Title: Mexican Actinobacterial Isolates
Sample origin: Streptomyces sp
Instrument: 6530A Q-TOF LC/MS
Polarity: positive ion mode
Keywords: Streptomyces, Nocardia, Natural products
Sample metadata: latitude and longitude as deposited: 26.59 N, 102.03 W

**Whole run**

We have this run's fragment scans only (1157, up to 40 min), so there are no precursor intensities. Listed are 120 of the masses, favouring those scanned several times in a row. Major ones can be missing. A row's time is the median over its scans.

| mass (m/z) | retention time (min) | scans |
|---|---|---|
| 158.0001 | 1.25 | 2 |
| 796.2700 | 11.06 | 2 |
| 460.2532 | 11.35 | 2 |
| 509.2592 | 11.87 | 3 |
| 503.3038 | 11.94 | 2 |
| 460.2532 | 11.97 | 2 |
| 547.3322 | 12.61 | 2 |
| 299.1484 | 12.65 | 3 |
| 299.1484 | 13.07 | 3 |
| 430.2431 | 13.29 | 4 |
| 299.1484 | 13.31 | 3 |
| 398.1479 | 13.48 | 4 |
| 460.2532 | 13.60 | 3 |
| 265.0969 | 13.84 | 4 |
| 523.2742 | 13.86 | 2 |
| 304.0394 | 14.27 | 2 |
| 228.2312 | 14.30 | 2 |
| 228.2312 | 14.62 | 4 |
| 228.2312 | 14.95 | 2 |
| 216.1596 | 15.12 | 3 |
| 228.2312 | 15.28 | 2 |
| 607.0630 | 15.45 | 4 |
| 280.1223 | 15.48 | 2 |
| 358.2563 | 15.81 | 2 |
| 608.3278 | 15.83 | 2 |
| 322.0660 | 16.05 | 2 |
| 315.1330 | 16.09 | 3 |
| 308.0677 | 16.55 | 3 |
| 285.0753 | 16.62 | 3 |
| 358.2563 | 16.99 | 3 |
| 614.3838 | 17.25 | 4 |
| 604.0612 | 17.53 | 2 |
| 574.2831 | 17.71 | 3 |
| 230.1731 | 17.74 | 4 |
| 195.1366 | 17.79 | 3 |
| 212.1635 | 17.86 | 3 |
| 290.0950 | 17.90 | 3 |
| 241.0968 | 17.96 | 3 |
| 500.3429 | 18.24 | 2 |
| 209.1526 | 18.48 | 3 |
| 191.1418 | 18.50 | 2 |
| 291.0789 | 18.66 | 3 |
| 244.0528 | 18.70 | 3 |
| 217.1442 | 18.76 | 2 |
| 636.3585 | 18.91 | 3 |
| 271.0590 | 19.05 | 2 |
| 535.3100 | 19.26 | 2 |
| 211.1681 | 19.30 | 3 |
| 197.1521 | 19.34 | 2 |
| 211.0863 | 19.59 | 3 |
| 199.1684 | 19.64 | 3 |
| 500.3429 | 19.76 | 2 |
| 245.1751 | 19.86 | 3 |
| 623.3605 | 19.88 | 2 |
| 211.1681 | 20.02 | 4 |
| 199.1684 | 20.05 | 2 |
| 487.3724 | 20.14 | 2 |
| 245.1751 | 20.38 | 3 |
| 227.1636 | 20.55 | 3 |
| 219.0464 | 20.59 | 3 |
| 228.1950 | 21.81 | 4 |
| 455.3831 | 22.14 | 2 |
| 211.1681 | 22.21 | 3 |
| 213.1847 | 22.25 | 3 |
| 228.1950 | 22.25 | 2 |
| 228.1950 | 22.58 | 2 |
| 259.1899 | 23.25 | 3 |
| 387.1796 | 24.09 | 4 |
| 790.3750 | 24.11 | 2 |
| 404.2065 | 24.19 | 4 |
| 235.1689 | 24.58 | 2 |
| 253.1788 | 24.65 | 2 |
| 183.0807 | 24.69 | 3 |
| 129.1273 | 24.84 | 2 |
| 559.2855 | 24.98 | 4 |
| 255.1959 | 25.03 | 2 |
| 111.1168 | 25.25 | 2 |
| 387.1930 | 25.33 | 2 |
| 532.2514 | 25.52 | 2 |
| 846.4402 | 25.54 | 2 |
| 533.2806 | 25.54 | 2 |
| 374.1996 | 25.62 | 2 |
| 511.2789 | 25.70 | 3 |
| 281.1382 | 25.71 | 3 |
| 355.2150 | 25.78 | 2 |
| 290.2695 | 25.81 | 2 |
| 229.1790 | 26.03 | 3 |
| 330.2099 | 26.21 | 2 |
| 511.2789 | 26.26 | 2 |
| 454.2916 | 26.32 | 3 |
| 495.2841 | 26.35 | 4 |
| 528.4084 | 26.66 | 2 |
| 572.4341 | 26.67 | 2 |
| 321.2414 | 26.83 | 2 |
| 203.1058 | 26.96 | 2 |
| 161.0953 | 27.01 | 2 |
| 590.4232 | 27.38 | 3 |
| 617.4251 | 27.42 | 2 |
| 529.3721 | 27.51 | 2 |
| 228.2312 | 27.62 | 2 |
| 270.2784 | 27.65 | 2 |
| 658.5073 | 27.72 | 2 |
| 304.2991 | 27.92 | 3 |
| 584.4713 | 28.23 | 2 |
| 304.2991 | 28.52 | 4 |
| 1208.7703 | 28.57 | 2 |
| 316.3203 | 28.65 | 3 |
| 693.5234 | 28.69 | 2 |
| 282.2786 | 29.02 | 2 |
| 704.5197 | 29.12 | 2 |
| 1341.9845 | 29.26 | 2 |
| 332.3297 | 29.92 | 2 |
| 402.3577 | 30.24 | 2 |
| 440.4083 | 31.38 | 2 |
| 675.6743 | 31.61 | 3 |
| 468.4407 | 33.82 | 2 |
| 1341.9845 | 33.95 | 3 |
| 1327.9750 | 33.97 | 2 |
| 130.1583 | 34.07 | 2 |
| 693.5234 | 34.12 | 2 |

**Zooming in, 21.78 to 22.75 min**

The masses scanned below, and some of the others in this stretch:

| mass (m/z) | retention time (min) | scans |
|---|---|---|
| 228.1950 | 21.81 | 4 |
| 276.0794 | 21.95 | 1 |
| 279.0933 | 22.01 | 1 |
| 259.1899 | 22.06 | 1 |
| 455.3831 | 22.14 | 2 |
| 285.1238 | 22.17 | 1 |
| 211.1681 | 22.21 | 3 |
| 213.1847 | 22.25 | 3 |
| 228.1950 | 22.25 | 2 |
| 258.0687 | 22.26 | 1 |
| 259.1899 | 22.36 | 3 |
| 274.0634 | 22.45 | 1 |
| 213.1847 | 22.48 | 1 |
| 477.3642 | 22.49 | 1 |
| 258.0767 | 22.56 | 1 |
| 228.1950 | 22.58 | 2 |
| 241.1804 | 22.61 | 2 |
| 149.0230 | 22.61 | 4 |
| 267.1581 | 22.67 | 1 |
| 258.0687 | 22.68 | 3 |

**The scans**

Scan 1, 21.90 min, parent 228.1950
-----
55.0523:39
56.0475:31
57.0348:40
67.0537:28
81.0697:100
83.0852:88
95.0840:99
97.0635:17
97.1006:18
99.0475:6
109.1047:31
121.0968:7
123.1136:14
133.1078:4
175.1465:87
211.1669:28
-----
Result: Composition C13H26NO2+; not identified further.
Assigned peaks:
  m/z 55.0523 C4H7+ (loss of C9H19NO2)
  m/z 56.0475 C3H6N+ (loss of C10H20O2)
  m/z 57.0348 C3H5O+ (loss of C10H21NO)
  m/z 67.0537 C5H7+ (loss of C8H19NO2)
  m/z 81.0697 C6H9+ (loss of C7H17NO2)
  m/z 83.0852 C6H11+ (loss of C7H15NO2)
  m/z 95.0840 C7H11+ (loss of C6H15NO2)
  m/z 97.0635 C6H9O+ (loss of C7H17NO)
  m/z 97.1006 C7H13+ (loss of C6H13NO2)
  m/z 175.1465 C13H19+ (loss of 2 H2O + NH3)
  m/z 211.1669 C13H23O2+ (loss of NH3)

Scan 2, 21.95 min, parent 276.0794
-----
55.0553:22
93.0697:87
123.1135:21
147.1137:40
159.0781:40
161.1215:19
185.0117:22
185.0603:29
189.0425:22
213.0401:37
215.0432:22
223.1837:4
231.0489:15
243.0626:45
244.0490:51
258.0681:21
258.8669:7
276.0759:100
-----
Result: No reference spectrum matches. No confident formula. Precursor loses H2O to 258.0681. By mass alone: 55.0553 C4H7+.

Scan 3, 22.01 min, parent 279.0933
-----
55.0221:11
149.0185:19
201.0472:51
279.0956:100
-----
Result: [M+H]+ of C18H15OP; best candidate, uncertain: Triphenylphosphine oxide, O=P(c1ccccc1)(c1ccccc1)c1ccccc1. Likely class: Benzene and substituted derivatives.
Chance of each structure for C18H15OP [M+H]+:
  Triphenylphosphine oxide, O=P(c1ccccc1)(c1ccccc1)c1ccccc1: 56%
  not listed: 44%
Assigned peaks:
  m/z 201.0472 C12H10OP+ (loss of C6H6)
  m/z 279.0956 precursor

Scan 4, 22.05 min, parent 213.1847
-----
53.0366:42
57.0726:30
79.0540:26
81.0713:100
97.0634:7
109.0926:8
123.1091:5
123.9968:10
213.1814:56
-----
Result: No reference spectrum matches. Tentative formulas, best first: C13H25O2+ 0.60. Under C13H25O2+: fragment formulas: 97.0634 C6H9O+, 81.0713 C6H9+, 79.0540 C6H7+, 53.0366 C4H5+.

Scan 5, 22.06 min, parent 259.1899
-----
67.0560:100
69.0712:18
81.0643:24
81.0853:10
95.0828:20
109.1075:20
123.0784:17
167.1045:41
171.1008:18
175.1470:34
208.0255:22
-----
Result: Ion formula probably C14H27O4+. This scan alone may not settle the call. Much of the strong signal is not assigned to this ion.

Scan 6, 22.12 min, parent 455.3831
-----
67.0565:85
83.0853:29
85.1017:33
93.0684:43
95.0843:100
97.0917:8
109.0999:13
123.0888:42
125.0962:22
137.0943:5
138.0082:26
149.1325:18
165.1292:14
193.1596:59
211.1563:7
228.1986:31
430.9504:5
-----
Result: Ion formula probably C26H51N2O4+. The call may need more than this one scan.
Assigned peaks:
  m/z 83.0853 C6H11+
  m/z 85.1017 C6H13+
  m/z 93.0684 C7H9+
  m/z 95.0843 C7H11+
  m/z 109.0999 C8H13+
  m/z 125.0962 C8H13O+
  m/z 137.0943 C9H13O+
  m/z 149.1325 C11H17+
  m/z 193.1596 C13H21O+

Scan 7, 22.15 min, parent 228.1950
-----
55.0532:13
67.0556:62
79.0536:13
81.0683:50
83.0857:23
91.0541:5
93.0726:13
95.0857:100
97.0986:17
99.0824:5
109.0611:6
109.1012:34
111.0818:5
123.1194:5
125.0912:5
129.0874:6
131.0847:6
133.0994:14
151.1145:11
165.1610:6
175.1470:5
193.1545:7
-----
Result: Composition C13H26NO2+; not identified further. This scan alone may not settle the call.
Assigned peaks:
  m/z 55.0532 C4H7+ (loss of C9H19NO2)
  m/z 67.0556 C5H7+ (loss of C8H19NO2)
  m/z 79.0536 C6H7+
  m/z 81.0683 C6H9+ (loss of C7H17NO2)
  m/z 83.0857 C6H11+ (loss of C7H15NO2)
  m/z 91.0541 C7H7+
  m/z 95.0857 C7H11+ (loss of C6H15NO2)
  m/z 109.1012 C8H13+ (loss of C5H13NO2)
  m/z 111.0818 C7H11O+ (loss of C6H15NO)
  m/z 133.0994 C10H13+
  m/z 175.1470 C13H19+ (loss of 2 H2O + NH3)

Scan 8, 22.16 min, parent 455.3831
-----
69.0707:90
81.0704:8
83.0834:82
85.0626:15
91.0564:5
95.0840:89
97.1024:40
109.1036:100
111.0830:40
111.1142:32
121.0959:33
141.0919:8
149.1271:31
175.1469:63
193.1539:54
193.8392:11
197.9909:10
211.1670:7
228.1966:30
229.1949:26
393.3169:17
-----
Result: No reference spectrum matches. No confident formula. By mass alone: 97.1024 C7H13+, 81.0704 C6H9+, 69.0707 C5H9+.

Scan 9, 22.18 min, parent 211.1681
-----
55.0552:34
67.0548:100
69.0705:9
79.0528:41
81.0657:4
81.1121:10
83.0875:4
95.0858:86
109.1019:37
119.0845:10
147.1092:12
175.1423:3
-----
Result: Composition C13H23O2+; not identified further.
Assigned peaks:
  m/z 55.0552 C4H7+ (loss of C9H16O2)
  m/z 67.0548 C5H7+ (loss of C8H16O2)
  m/z 69.0705 C5H9+ (loss of C8H14O2)
  m/z 79.0528 C6H7+ (loss of C7H16O2)
  m/z 95.0858 C7H11+ (loss of C6H12O2)
  m/z 109.1019 C8H13+ (loss of C5H10O2)

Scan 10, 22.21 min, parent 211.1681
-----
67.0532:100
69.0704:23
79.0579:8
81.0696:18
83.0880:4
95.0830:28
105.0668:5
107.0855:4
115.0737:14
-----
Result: Composition C13H23O2+; not identified further.
Assigned peaks:
  m/z 67.0532 C5H7+ (loss of C8H16O2)
  m/z 69.0704 C5H9+ (loss of C8H14O2)
  m/z 81.0696 C6H9+ (loss of C7H14O2)
  m/z 115.0737 C6H11O2+ (loss of C7H12)

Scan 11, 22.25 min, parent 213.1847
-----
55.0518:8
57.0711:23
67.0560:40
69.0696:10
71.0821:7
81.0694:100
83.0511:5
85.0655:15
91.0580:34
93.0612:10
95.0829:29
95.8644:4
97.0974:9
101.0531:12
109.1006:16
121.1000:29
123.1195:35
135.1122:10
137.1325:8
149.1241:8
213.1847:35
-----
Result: Composition C13H25O2+; not identified further. This scan alone may not settle the call.

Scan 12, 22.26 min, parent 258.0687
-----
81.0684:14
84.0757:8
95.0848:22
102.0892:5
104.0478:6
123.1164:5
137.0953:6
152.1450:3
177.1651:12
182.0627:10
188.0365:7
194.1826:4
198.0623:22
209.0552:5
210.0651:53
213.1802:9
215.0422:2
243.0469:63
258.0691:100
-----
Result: Ion C13H12N3OS+, likely [M+H]+ of C13H11N3OS; structure open. This scan alone may not settle the call.
Assigned peaks:
  m/z 104.0478 C7H6N+ (loss of C6H6N2OS)
  m/z 210.0651 C12H8N3O+ (loss of CH4S)
  m/z 258.0691 precursor

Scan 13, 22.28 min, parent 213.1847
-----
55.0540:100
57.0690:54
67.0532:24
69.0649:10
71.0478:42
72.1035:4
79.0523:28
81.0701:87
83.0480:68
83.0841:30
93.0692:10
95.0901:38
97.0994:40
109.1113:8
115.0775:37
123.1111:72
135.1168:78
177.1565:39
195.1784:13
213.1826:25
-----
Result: Composition C13H25O2+; not identified further.
Assigned peaks:
  m/z 55.0540 C4H7+ (loss of C9H18O2)
  m/z 57.0690 C4H9+ (loss of C9H16O2)
  m/z 67.0532 C5H7+ (loss of C8H18O2)
  m/z 71.0478 C4H7O+ (loss of C9H18O)
  m/z 79.0523 C6H7+
  m/z 81.0701 C6H9+ (loss of C7H16O2)
  m/z 83.0480 C5H7O+ (loss of C8H18O)
  m/z 83.0841 C6H11+ (loss of C7H14O2)
  m/z 93.0692 C7H9+
  m/z 97.0994 C7H13+ (loss of C6H12O2)
  m/z 135.1168 C10H15+
  m/z 213.1826 precursor

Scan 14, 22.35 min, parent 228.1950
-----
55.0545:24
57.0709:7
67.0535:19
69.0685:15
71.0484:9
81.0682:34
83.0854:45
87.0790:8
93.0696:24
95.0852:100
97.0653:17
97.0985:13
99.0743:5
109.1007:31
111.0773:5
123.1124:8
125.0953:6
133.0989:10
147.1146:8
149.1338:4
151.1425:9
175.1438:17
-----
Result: Ion formula probably C13H26NO2+. This scan alone may not settle the call.
Assigned peaks:
  m/z 55.0545 C4H7+ (loss of C9H19NO2)
  m/z 57.0709 C4H9+ (loss of C9H17NO2)
  m/z 67.0535 C5H7+ (loss of C8H19NO2)
  m/z 69.0685 C5H9+ (loss of C8H17NO2)
  m/z 71.0484 C4H7O+ (loss of C9H19NO)
  m/z 81.0682 C6H9+ (loss of C7H17NO2)
  m/z 83.0854 C6H11+ (loss of C7H15NO2)
  m/z 87.0790 C5H11O+ (loss of C8H15NO)
  m/z 93.0696 C7H9+
  m/z 95.0852 C7H11+ (loss of C6H15NO2)
  m/z 97.0653 C6H9O+ (loss of C7H17NO)
  m/z 109.1007 C8H13+ (loss of C5H13NO2)
  m/z 125.0953 C8H13O+ (loss of C5H13NO)
  m/z 149.1338 C11H17+

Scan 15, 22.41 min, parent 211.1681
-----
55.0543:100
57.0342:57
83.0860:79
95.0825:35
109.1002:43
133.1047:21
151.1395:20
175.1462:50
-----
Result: Ion formula probably C13H23O2+.
Chance of each structure for C13H22O2 [M+H]+:
  1,1'-bi(cyclohexyl)-1-carboxylic acid, O=C(O)C1(C2CCCCC2)CCCCC1: 8%
  6-tert-butyl-3,4,4a,5,6,7,8,8a-octahydrochromen-2-one, CC(C)(C)C1CCC2OC(=O)CCC2C1: 4%
  not listed: 88%
Assigned peaks:
  m/z 55.0543 C4H7+ (loss of C9H16O2)
  m/z 57.0342 C3H5O+ (loss of C10H18O)
  m/z 83.0860 C6H11+ (loss of C7H12O2)
  m/z 109.1002 C8H13+ (loss of C5H10O2)
  m/z 175.1462 C13H19+ (loss of 2 H2O)

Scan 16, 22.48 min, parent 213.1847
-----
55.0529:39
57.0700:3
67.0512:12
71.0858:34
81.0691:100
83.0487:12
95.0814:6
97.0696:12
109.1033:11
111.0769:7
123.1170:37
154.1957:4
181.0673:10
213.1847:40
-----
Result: Composition C13H25O2+; not identified further.
Assigned peaks:
  m/z 55.0529 C4H7+ (loss of C9H18O2)
  m/z 71.0858 C5H11+ (loss of C8H14O2)
  m/z 81.0691 C6H9+ (loss of C7H16O2)
  m/z 83.0487 C5H7O+ (loss of C8H18O)
  m/z 123.1170 C9H15+ (loss of C4H10O2)
  m/z 213.1847 precursor

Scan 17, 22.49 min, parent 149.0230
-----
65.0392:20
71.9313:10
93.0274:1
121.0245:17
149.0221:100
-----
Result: Composition C8H5O3+; not identified further.

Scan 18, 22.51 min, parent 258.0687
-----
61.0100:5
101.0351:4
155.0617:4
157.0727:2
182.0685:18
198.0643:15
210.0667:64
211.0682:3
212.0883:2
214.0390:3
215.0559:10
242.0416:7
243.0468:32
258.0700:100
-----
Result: Ion C13H12N3OS+, likely [M+H]+ of C13H11N3OS; structure open.
Assigned peaks:
  m/z 61.0100 C2H5S+ (loss of C11H7N3O)
  m/z 198.0643 C11H8N3O+ (loss of C2H4S)
  m/z 210.0667 C12H8N3O+ (loss of CH4S)
  m/z 258.0700 precursor

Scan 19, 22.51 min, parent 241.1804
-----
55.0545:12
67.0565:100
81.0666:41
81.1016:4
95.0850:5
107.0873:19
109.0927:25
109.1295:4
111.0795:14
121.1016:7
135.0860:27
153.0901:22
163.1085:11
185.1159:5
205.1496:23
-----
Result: Ion formula probably C14H25O3+. This scan alone may not settle the call. Much of the strong signal is not assigned to this ion.

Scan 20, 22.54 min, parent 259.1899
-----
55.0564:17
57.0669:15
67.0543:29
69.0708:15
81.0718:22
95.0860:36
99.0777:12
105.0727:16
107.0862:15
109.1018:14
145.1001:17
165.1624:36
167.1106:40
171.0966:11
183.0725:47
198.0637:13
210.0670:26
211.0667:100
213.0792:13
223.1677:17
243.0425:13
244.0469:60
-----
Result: Composition C14H27O4+; not identified further. This scan alone may not settle the call.

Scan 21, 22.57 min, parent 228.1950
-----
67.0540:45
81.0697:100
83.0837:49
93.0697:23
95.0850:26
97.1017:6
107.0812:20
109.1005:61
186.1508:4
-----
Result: Composition C13H26NO2+; not identified further.
Assigned peaks:
  m/z 67.0540 C5H7+ (loss of C8H19NO2)
  m/z 81.0697 C6H9+ (loss of C7H17NO2)
  m/z 83.0837 C6H11+ (loss of C7H15NO2)
  m/z 93.0697 C7H9+
  m/z 95.0850 C7H11+ (loss of C6H15NO2)
  m/z 97.1017 C7H13+ (loss of C6H13NO2)
  m/z 109.1005 C8H13+ (loss of C5H13NO2)

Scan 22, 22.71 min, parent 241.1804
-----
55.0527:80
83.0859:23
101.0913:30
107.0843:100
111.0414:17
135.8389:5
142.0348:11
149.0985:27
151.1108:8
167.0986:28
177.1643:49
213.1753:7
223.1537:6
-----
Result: Ion formula probably C14H25O3+.
Assigned peaks:
  m/z 55.0527 C4H7+ (loss of C10H18O3)
  m/z 83.0859 C6H11+ (loss of C8H14O3)
  m/z 107.0843 C8H11+ (loss of C6H14O3)
  m/z 151.1108 C10H15O+ (loss of C4H10O2)
  m/z 177.1643 C13H21+ (loss of CH2O2 + H2O)

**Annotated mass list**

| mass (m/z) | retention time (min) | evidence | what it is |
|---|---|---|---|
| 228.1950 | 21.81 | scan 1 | C13H26NO2+ |
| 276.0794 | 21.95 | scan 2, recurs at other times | unlabelled (perhaps background, or a peak's tail) |
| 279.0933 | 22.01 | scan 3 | tentatively Triphenylphosphine oxide, C18H15OP [M+H]+, usually a lab contaminant |
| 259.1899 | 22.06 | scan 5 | tentatively C14H27O4+ (the spectrum may be mixed) |
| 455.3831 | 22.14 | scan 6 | tentatively C26H51N2O4+ |
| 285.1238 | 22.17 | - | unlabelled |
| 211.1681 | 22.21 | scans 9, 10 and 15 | C13H23O2+ |
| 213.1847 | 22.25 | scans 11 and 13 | probably C13H25O2+ |
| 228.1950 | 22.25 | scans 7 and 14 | probably C13H26NO2+ |
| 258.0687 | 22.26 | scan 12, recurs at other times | probably C13H11N3OS [M+H]+ (perhaps background, or a peak's tail) |
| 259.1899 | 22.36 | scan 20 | probably C14H27O4+ |
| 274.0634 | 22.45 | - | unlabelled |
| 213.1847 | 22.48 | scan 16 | C13H25O2+ |
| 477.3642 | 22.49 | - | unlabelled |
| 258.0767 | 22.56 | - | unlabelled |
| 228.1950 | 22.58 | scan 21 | C13H26NO2+ |
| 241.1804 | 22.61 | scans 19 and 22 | tentatively C14H25O3+ (the spectrum may be mixed) |
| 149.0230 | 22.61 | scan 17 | probably C8H5O3+ |
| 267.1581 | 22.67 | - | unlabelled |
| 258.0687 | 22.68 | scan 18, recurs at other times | probably C13H11N3OS [M+H]+ (perhaps background, or a peak's tail) |